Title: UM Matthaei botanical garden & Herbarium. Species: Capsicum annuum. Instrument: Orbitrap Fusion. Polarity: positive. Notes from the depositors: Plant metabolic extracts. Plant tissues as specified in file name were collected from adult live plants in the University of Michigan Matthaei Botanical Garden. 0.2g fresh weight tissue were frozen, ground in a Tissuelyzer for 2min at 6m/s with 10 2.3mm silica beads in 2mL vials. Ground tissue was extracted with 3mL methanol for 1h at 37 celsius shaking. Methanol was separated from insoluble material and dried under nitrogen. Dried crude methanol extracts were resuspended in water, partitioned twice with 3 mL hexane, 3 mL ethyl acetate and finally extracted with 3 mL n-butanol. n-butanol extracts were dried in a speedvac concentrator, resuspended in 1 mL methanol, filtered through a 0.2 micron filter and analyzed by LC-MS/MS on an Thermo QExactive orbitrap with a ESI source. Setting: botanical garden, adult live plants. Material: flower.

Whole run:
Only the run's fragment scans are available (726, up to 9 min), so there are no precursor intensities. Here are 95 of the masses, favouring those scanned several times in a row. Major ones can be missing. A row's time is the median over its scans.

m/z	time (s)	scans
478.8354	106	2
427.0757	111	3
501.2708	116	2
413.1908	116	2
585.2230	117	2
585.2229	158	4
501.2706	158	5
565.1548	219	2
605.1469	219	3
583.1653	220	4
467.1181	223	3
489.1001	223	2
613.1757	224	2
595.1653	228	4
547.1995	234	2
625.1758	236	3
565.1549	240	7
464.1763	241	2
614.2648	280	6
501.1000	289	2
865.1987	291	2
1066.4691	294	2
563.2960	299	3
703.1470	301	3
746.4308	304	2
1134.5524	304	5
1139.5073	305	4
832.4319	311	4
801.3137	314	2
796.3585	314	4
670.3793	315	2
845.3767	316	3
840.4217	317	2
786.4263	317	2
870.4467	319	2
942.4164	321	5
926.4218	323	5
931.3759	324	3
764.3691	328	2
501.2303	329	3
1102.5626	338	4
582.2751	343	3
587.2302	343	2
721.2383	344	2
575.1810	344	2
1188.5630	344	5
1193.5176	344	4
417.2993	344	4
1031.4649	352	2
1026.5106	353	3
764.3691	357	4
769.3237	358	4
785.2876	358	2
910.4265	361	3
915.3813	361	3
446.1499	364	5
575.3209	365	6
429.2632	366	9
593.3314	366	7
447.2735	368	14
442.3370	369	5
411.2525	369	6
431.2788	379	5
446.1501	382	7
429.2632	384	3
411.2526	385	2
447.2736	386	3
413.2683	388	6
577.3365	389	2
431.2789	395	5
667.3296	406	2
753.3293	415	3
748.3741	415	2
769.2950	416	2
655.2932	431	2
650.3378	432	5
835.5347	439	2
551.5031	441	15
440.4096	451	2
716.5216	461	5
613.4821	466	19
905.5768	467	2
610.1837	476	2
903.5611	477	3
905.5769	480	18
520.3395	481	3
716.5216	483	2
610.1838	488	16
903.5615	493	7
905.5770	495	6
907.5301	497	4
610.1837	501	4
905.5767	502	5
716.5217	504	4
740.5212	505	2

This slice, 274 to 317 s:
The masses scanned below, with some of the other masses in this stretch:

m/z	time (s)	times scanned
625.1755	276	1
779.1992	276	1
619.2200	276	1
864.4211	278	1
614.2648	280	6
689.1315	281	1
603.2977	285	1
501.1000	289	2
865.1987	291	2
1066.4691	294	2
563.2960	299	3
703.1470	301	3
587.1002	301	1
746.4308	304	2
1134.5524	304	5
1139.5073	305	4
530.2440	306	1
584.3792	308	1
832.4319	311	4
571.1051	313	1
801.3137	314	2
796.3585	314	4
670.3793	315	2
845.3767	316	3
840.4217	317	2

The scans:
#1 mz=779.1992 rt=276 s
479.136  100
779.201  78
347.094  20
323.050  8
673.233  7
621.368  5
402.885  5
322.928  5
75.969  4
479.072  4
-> C33H40NaO20+; most likely C33H40O20 as [M+Na]+. No structure assigned. Confidence 0.72. Class: Flavonoids.
Peak formulas, by exact mass:
  779.201: C33H40NaO20+ precursor
  347.094: C12H20NaO10+

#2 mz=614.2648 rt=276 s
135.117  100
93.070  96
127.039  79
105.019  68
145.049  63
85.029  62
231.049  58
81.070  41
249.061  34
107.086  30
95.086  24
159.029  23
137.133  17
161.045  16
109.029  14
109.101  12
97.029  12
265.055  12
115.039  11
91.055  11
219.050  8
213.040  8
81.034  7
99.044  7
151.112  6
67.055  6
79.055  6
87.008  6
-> C25H44NO16+; most likely C25H40O16 as [M+NH4]+. No structure assigned. Confidence 0.91.
Peak formulas, by exact mass:
  265.055: C9H13O9+
  249.061: C9H13O8+
  231.049: C9H11O7+
  219.050: C8H11O7+
  213.040: C9H9O6+
  161.045: C6H9O5+
  159.029: C6H7O5+
  151.112: C10H15O+
  145.049: C6H9O4+
  137.133: C10H17+
  135.117: C10H15+
  127.039: C6H7O3+
  115.039: C5H7O3+
  109.101: C8H13+
  109.029: C6H5O2+
  107.086: C8H11+
  105.019: C3H5O4+
  99.044: C5H7O2+
  97.029: C5H5O2+
  95.086: C7H11+
  93.070: C7H9+
  91.055: C7H7+
  87.008: C3H3O3+
  85.029: C4H5O2+
  81.070: C6H9+
  81.034: C5H5O+
  79.055: C6H7+
  67.055: C5H7+

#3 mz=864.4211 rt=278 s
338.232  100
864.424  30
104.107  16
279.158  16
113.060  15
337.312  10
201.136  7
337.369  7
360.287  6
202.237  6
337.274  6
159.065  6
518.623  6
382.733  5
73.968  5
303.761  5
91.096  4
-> Best ion formula, uncertain: C40H66NO19+. This scan alone may not settle the call. Confidence 0.86.
Peak formulas, by exact mass:
  864.424: C40H66NO19+ precursor
  338.232: C19H32NO4+
  337.312: C22H41O2+
  337.274: C21H37O3+
  279.158: C16H23O4+
  159.065: C7H11O4+
  113.060: C6H9O2+

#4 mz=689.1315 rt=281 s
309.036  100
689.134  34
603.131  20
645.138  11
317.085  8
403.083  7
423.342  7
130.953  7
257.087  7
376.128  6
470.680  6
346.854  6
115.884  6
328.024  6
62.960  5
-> Best ion formula, uncertain: C29H30NaO18+. Confidence 0.79.
Peak formulas, by exact mass:
  689.134: C29H30NaO18+ precursor
  603.131: C26H28NaO15+
  403.083: C23H15O7+
  317.085: C11H18NaO9+
  309.036: C15H10NaO6+
  257.087: C8H17O9+

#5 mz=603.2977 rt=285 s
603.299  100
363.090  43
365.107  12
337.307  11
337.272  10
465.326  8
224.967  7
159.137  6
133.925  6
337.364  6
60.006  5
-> Best ion formula, uncertain: C27H48NaO13+. Confidence 0.83.
Peak formulas, by exact mass:
  603.299: C27H48NaO13+ precursor
  363.090: C12H20NaO11+
  337.307: C20H42NaO2+
  337.272: C19H38NaO3+

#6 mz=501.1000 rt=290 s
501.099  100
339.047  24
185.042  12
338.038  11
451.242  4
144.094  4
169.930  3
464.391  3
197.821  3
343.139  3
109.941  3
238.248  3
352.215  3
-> C22H22NaO12+; most likely C22H22O12 as [M+Na]+. No structure assigned. This scan alone may not settle the call. Confidence 0.76.
Peak formulas, by exact mass:
  501.099: C22H22NaO12+ precursor
  339.047: C16H12NaO7+
  185.042: C6H10NaO5+
  144.094: C11H12+•

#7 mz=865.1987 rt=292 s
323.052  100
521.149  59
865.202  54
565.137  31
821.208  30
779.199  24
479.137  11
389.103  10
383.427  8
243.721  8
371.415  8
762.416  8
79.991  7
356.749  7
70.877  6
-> C36H42NaO23+; most likely C36H42O23 as [M+Na]+. No structure assigned. Confidence 0.87. Class: Flavonoids.
Peak formulas, by exact mass:
  865.202: C36H42NaO23+ precursor
  821.208: C35H42NaO21+
  779.199: C33H40NaO20+
  479.137: C17H28NaO14+
  389.103: C23H17O6+
  323.052: C16H12NaO6+

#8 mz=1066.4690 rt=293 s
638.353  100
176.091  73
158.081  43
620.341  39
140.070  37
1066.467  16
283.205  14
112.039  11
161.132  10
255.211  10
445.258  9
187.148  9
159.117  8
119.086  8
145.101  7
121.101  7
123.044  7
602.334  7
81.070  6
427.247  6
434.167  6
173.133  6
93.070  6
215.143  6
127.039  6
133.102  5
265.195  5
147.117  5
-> By mass alone: 173.133 C13H17+, 161.132 C12H17+, 159.117 C12H15+, 145.101 C11H13+, 133.102 C10H13+, 127.039 C6H7O3+, 121.101 C9H13+, 119.086 C9H11+, 112.039 C5H6NO2+, 93.070 C7H9+, 81.070 C6H9+.

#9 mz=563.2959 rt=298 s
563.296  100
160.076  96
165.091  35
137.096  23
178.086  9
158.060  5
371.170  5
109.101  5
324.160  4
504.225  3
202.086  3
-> Formula candidates: C29H43N2O9+, score 0.47.

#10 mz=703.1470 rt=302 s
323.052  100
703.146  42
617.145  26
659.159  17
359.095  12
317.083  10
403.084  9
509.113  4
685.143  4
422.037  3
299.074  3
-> Best ion formula, uncertain: C30H32NaO18+. This ion alone may not settle the call. Confidence 0.88.
Peak formulas, by exact mass:
  703.146: C30H32NaO18+ precursor
  659.159: C29H32NaO16+
  617.145: C27H30NaO15+
  403.084: C14H20NaO12+
  359.095: C13H20NaO10+
  323.052: C16H12NaO6+
  317.083: C11H18NaO9+

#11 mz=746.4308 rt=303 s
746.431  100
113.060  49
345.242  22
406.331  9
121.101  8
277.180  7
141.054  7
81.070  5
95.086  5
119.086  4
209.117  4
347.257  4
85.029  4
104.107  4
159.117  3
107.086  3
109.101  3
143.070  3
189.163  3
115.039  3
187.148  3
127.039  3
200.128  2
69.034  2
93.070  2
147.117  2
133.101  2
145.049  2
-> By mass alone: 159.117 C12H15+, 121.101 C9H13+, 119.086 C9H11+, 115.039 C5H7O3+, 113.060 C6H9O2+, 109.101 C8H13+, 107.086 C8H11+, 104.107 C5H14NO+, 95.086 C7H11+, 85.029 C4H5O2+, 81.070 C6H9+. Formula candidates: C37H64NO14+, score 0.46.

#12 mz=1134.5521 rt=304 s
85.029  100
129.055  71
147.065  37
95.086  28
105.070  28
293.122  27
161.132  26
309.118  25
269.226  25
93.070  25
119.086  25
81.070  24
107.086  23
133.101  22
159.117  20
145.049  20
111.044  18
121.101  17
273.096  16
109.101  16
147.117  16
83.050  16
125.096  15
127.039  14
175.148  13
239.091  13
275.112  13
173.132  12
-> C50H88NO27+; most likely C50H84O27 as [M+NH4]+. No structure assigned. Confidence 0.82. Class: Prenol lipids.
Peak formulas, by exact mass:
  309.118: C12H21O9+
  293.122: C12H21O8+
  275.112: C12H19O7+
  273.096: C12H17O7+
  269.226: C20H29+
  239.091: C12H15O5+
  175.148: C13H19+
  173.132: C13H17+
  161.132: C12H17+
  159.117: C12H15+
  147.117: C11H15+
  147.065: C6H11O4+
  145.049: C6H9O4+
  133.101: C10H13+
  129.055: C6H9O3+
  127.039: C6H7O3+
  125.096: C8H13O+
  121.101: C9H13+
  119.086: C9H11+
  111.044: C6H7O2+
  109.101: C8H13+
  107.086: C8H11+
  105.070: C8H9+
  95.086: C7H11+
  93.070: C7H9+
  85.029: C4H5O2+
  83.050: C5H7O+
  81.070: C6H9+

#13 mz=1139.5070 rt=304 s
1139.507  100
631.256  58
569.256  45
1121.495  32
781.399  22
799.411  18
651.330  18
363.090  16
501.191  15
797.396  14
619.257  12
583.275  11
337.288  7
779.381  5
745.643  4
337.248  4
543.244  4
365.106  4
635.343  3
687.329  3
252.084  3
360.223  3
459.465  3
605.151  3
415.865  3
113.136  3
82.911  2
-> Elutes with scan 12, and the two masses fit one molecule, C50H84O27, as [M+NH4]+ there and [M+Na]+ here. The ion is then C50H84NaO27+.
Peak formulas, by exact mass:
  1139.507: C50H84NaO27+ precursor
  1121.495: C50H82NaO26+
  779.381: C38H60NaO15+
  687.329: C26H55O20+
  631.256: C27H44NaO15+
  365.106: C12H22NaO11+
  363.090: C12H20NaO11+

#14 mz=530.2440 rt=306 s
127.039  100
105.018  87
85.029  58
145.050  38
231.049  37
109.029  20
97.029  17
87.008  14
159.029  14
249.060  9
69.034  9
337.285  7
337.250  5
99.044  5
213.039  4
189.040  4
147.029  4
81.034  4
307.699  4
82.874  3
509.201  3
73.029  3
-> C21H40NO14+; most likely C21H36O14 as [M+NH4]+. No structure assigned. Confidence 0.95.
Peak formulas, by exact mass:
  249.060: C9H13O8+
  231.049: C9H11O7+
  213.039: C9H9O6+
  189.040: C7H9O6+
  159.029: C6H7O5+
  145.050: C6H9O4+
  127.039: C6H7O3+
  109.029: C6H5O2+
  105.018: C3H5O4+
  99.044: C5H7O2+
  97.029: C5H5O2+
  87.008: C3H3O3+
  85.029: C4H5O2+
  69.034: C4H5O+

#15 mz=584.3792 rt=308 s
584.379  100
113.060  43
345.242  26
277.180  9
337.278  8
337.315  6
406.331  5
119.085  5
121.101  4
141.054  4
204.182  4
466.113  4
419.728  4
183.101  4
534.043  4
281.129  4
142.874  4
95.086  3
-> By mass alone: 121.101 C9H13+, 119.085 C9H11+, 113.060 C6H9O2+, 95.086 C7H11+.

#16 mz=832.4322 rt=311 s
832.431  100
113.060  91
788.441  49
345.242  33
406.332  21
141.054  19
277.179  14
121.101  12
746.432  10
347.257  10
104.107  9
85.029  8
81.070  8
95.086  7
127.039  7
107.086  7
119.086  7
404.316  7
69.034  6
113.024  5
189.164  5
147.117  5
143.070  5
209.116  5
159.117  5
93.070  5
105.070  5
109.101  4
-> The ion is C40H66NO17+. Confidence 0.92. Class: Steroids and steroid derivatives. This scan alone may not settle the call.
Peak formulas, by exact mass:
  832.431: C40H66NO17+ precursor
  788.441: C39H66NO15+
  746.432: C37H64NO14+
  406.332: C25H44NO3+
  404.316: C25H42NO3+
  347.257: C22H35O3+
  345.242: C22H33O3+
  277.179: C17H25O3+
  189.164: C14H21+
  159.117: C12H15+
  147.117: C11H15+
  143.070: C7H11O3+
  141.054: C7H9O3+
  127.039: C6H7O3+
  121.101: C9H13+
  119.086: C9H11+
  113.060: C6H9O2+
  113.024: C5H5O3+
  109.101: C8H13+
  107.086: C8H11+
  105.070: C8H9+
  95.086: C7H11+
  93.070: C7H9+
  85.029: C4H5O2+
  81.070: C6H9+
  69.034: C4H5O+

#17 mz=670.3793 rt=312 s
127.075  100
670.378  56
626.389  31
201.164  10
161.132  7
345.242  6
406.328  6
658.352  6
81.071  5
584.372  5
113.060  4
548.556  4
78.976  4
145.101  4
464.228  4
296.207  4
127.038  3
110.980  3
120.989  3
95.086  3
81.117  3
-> The ion is C34H56NO12+. This scan alone may not settle the call. Confidence 0.92.
Peak formulas, by exact mass:
  670.378: C34H56NO12+ precursor
  626.389: C33H56NO10+
  345.242: C22H33O3+
  201.164: C15H21+
  161.132: C12H17+
  127.075: C7H11O2+
  113.060: C6H9O2+
  81.071: C6H9+

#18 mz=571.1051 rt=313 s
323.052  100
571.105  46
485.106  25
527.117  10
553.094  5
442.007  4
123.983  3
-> [M+Na]+ of C25H24O14; a weak lead is COc1c(OC2OC(COC(=O)CC(=O)O)C(O)C(O)C2O)cc2oc(-c3ccc(O)cc3)cc(=O)c2c1O or something close to it. Confidence 0.50.
Peak formulas, by exact mass:
  571.105: C25H24NaO14+ precursor
  553.094: C25H22NaO13+
  527.117: C24H24NaO12+
  485.106: C22H22NaO11+
  323.052: C16H12NaO6+

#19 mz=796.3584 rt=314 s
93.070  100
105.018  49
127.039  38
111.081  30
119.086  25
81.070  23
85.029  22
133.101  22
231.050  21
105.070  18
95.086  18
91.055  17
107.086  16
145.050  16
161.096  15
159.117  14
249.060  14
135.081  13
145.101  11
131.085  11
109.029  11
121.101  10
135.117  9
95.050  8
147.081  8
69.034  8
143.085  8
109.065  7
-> Best ion formula, uncertain: C46H51N3NaO8+. This ion alone may not settle the call. Confidence 0.81.
Peak formulas, by exact mass:
  231.050: C9H11O7+
  161.096: C11H13O+
  159.117: C12H15+
  147.081: C10H11O+
  145.101: C11H13+
  145.050: C6H9O4+
  143.085: C11H11+
  135.117: C10H15+
  135.081: C9H11O+
  133.101: C10H13+
  131.085: C10H11+
  127.039: C6H7O3+
  121.101: C9H13+
  119.086: C9H11+
  111.081: C7H11O+
  109.065: C7H9O+
  109.029: C6H5O2+
  107.086: C8H11+
  105.070: C8H9+
  105.018: C3H5O4+
  95.086: C7H11+
  95.050: C6H7O+
  93.070: C7H9+
  91.055: C7H7+
  85.029: C4H5O2+
  81.070: C6H9+
  69.034: C4H5O+

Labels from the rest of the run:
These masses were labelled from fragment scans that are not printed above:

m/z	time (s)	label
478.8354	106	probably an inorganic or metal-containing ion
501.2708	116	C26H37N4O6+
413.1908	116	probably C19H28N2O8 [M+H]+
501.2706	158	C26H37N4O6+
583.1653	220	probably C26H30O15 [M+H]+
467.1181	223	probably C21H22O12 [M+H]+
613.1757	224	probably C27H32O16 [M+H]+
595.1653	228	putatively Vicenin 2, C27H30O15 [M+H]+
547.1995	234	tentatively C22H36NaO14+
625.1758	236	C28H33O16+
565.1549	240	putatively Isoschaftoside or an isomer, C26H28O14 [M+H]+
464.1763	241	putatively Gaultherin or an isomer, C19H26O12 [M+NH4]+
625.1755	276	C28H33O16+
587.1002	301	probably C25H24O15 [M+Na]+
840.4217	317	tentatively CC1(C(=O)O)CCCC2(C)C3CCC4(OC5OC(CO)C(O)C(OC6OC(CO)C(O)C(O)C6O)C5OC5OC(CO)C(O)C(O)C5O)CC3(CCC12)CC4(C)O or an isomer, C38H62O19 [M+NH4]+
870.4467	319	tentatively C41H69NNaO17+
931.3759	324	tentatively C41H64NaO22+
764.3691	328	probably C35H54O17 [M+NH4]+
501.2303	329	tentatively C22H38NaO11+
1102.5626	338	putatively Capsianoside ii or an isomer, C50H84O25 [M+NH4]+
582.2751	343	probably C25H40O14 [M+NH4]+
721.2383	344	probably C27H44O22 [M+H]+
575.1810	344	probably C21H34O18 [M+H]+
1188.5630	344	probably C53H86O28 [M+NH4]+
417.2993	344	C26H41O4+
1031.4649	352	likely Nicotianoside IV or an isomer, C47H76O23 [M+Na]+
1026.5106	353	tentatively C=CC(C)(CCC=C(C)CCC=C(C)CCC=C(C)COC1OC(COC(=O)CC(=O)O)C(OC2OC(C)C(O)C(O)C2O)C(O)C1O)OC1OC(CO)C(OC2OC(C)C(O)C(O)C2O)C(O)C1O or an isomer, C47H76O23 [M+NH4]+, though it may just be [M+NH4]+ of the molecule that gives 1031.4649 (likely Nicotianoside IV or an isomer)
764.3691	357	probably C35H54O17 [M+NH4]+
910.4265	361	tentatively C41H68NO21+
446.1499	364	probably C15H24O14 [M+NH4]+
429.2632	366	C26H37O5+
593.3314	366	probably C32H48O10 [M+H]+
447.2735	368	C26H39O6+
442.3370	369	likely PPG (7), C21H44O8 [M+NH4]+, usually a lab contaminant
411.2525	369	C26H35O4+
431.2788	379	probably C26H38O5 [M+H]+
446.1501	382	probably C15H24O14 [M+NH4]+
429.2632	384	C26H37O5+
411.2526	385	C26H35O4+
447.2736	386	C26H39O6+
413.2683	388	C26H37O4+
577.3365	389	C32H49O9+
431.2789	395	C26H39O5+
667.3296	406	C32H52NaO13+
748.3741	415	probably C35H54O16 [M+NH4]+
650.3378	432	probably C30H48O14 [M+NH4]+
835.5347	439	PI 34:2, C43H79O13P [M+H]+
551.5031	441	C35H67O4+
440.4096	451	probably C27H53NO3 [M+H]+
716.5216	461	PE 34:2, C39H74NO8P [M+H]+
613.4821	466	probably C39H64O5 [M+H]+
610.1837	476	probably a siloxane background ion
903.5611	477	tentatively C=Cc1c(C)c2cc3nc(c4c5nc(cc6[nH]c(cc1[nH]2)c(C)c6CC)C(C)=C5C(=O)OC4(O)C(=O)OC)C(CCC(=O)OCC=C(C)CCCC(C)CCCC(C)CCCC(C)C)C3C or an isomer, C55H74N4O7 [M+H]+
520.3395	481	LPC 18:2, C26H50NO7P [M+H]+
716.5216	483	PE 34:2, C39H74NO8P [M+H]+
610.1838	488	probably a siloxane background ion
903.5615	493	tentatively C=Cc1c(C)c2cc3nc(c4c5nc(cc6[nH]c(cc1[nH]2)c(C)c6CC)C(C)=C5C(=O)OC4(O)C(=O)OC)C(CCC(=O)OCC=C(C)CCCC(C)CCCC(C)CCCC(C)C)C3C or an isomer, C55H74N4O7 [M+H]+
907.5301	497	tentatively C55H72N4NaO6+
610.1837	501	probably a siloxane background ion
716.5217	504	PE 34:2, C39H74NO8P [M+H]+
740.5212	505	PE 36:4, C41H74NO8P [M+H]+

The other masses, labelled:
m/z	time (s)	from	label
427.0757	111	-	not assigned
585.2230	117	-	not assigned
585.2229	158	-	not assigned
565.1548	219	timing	probably [M+H-H2O]+ of the molecule that gives 583.1653 (C26H30O15)
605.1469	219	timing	probably [M+Na]+ of the molecule that gives 583.1653 (C26H30O15)
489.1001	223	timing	probably [M+Na]+ of the molecule that gives 467.1181 (C21H22O12)
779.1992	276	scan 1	probably C33H40O20 [M+Na]+
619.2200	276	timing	probably [M+Na]+ of the molecule that gives 614.2648 (C25H40O16)
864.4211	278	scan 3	tentatively C40H66NO19+
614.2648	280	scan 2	probably C25H40O16 [M+NH4]+
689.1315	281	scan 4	tentatively C29H30NaO18+
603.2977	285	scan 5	tentatively C27H48NaO13+
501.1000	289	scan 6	probably C22H22O12 [M+Na]+
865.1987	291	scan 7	probably C36H42O23 [M+Na]+
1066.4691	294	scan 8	not assigned
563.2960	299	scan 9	not assigned
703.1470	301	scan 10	tentatively C30H32NaO18+
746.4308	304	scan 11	not assigned
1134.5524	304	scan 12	probably C50H84O27 [M+NH4]+
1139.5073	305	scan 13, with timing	probably [M+Na]+ of the molecule that gives 1134.5524 (C50H84O27)
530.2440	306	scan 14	probably C21H36O14 [M+NH4]+
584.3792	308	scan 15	not assigned
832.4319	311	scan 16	probably C40H66NO17+
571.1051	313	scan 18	tentatively COc1c(OC2OC(COC(=O)CC(=O)O)C(O)C(O)C2O)cc2oc(-c3ccc(O)cc3)cc(=O)c2c1O or an isomer, C25H24O14 [M+Na]+
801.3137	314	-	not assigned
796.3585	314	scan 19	tentatively C46H51N3NaO8+
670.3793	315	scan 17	probably C34H56NO12+
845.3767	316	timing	probably [M+Na]+ of the molecule that gives 840.4217 (C38H62O19)
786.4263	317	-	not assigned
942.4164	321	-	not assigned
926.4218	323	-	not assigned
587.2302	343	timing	probably [M+Na]+ of the molecule that gives 582.2751 (C25H40O14)
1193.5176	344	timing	probably [M+Na]+ of the molecule that gives 1188.5630 (C53H86O28)
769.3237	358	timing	probably [M+Na]+ of the molecule that gives 764.3691 (C35H54O17)
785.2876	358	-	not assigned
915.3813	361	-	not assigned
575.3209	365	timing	probably [M+H-H2O]+ of the molecule that gives 593.3314 (C32H48O10)
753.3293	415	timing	probably [M+Na]+ of the molecule that gives 748.3741 (C35H54O16)
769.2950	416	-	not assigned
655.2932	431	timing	probably [M+Na]+ of the molecule that gives 650.3378 (C30H48O14)
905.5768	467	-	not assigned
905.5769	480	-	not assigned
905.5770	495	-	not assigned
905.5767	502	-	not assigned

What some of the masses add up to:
- At 220 s, 3 masses probably come from one molecule, C26H30O15: 583.1653 [M+H]+, 605.1469 [M+Na]+ and 565.1548 [M+H-H2O]+.
- At 223 s, 2 masses probably come from one molecule, C21H22O12: 467.1181 [M+H]+ and 489.1001 [M+Na]+.
- At 280 s, 2 masses probably come from one molecule, C25H40O16: 614.2648 [M+NH4]+ and 619.2200 [M+Na]+.
- At 304 s, 2 masses probably come from one molecule, C50H84O27: 1134.5524 [M+NH4]+ and 1139.5073 [M+Na]+.
- At 317 s, 2 masses probably come from one molecule, tentatively CC1(C(=O)O)CCCC2(C)C3CCC4(OC5OC(CO)C(O)C(OC6OC(CO)C(O)C(O)C6O)C5OC5OC(CO)C(O)C(O)C5O)CC3(CCC12)CC4(C)O or an isomer (C38H62O19): 840.4217 [M+NH4]+ and 845.3767 [M+Na]+.
- At 343 s, 2 masses probably come from one molecule, C25H40O14: 582.2751 [M+NH4]+ and 587.2302 [M+Na]+.
- At 344 s, 2 masses probably come from one molecule, C53H86O28: 1188.5630 [M+NH4]+ and 1193.5176 [M+Na]+.
- At 357 s, 2 masses probably come from one molecule, C35H54O17: 764.3691 [M+NH4]+ and 769.3237 [M+Na]+.
- At 366 s, 2 masses probably come from one molecule, C32H48O10: 593.3314 [M+H]+ and 575.3209 [M+H-H2O]+.
- At 415 s, 2 masses probably come from one molecule, C35H54O16: 748.3741 [M+NH4]+ and 753.3293 [M+Na]+.
- At 432 s, 2 masses probably come from one molecule, C30H48O14: 650.3378 [M+NH4]+ and 655.2932 [M+Na]+.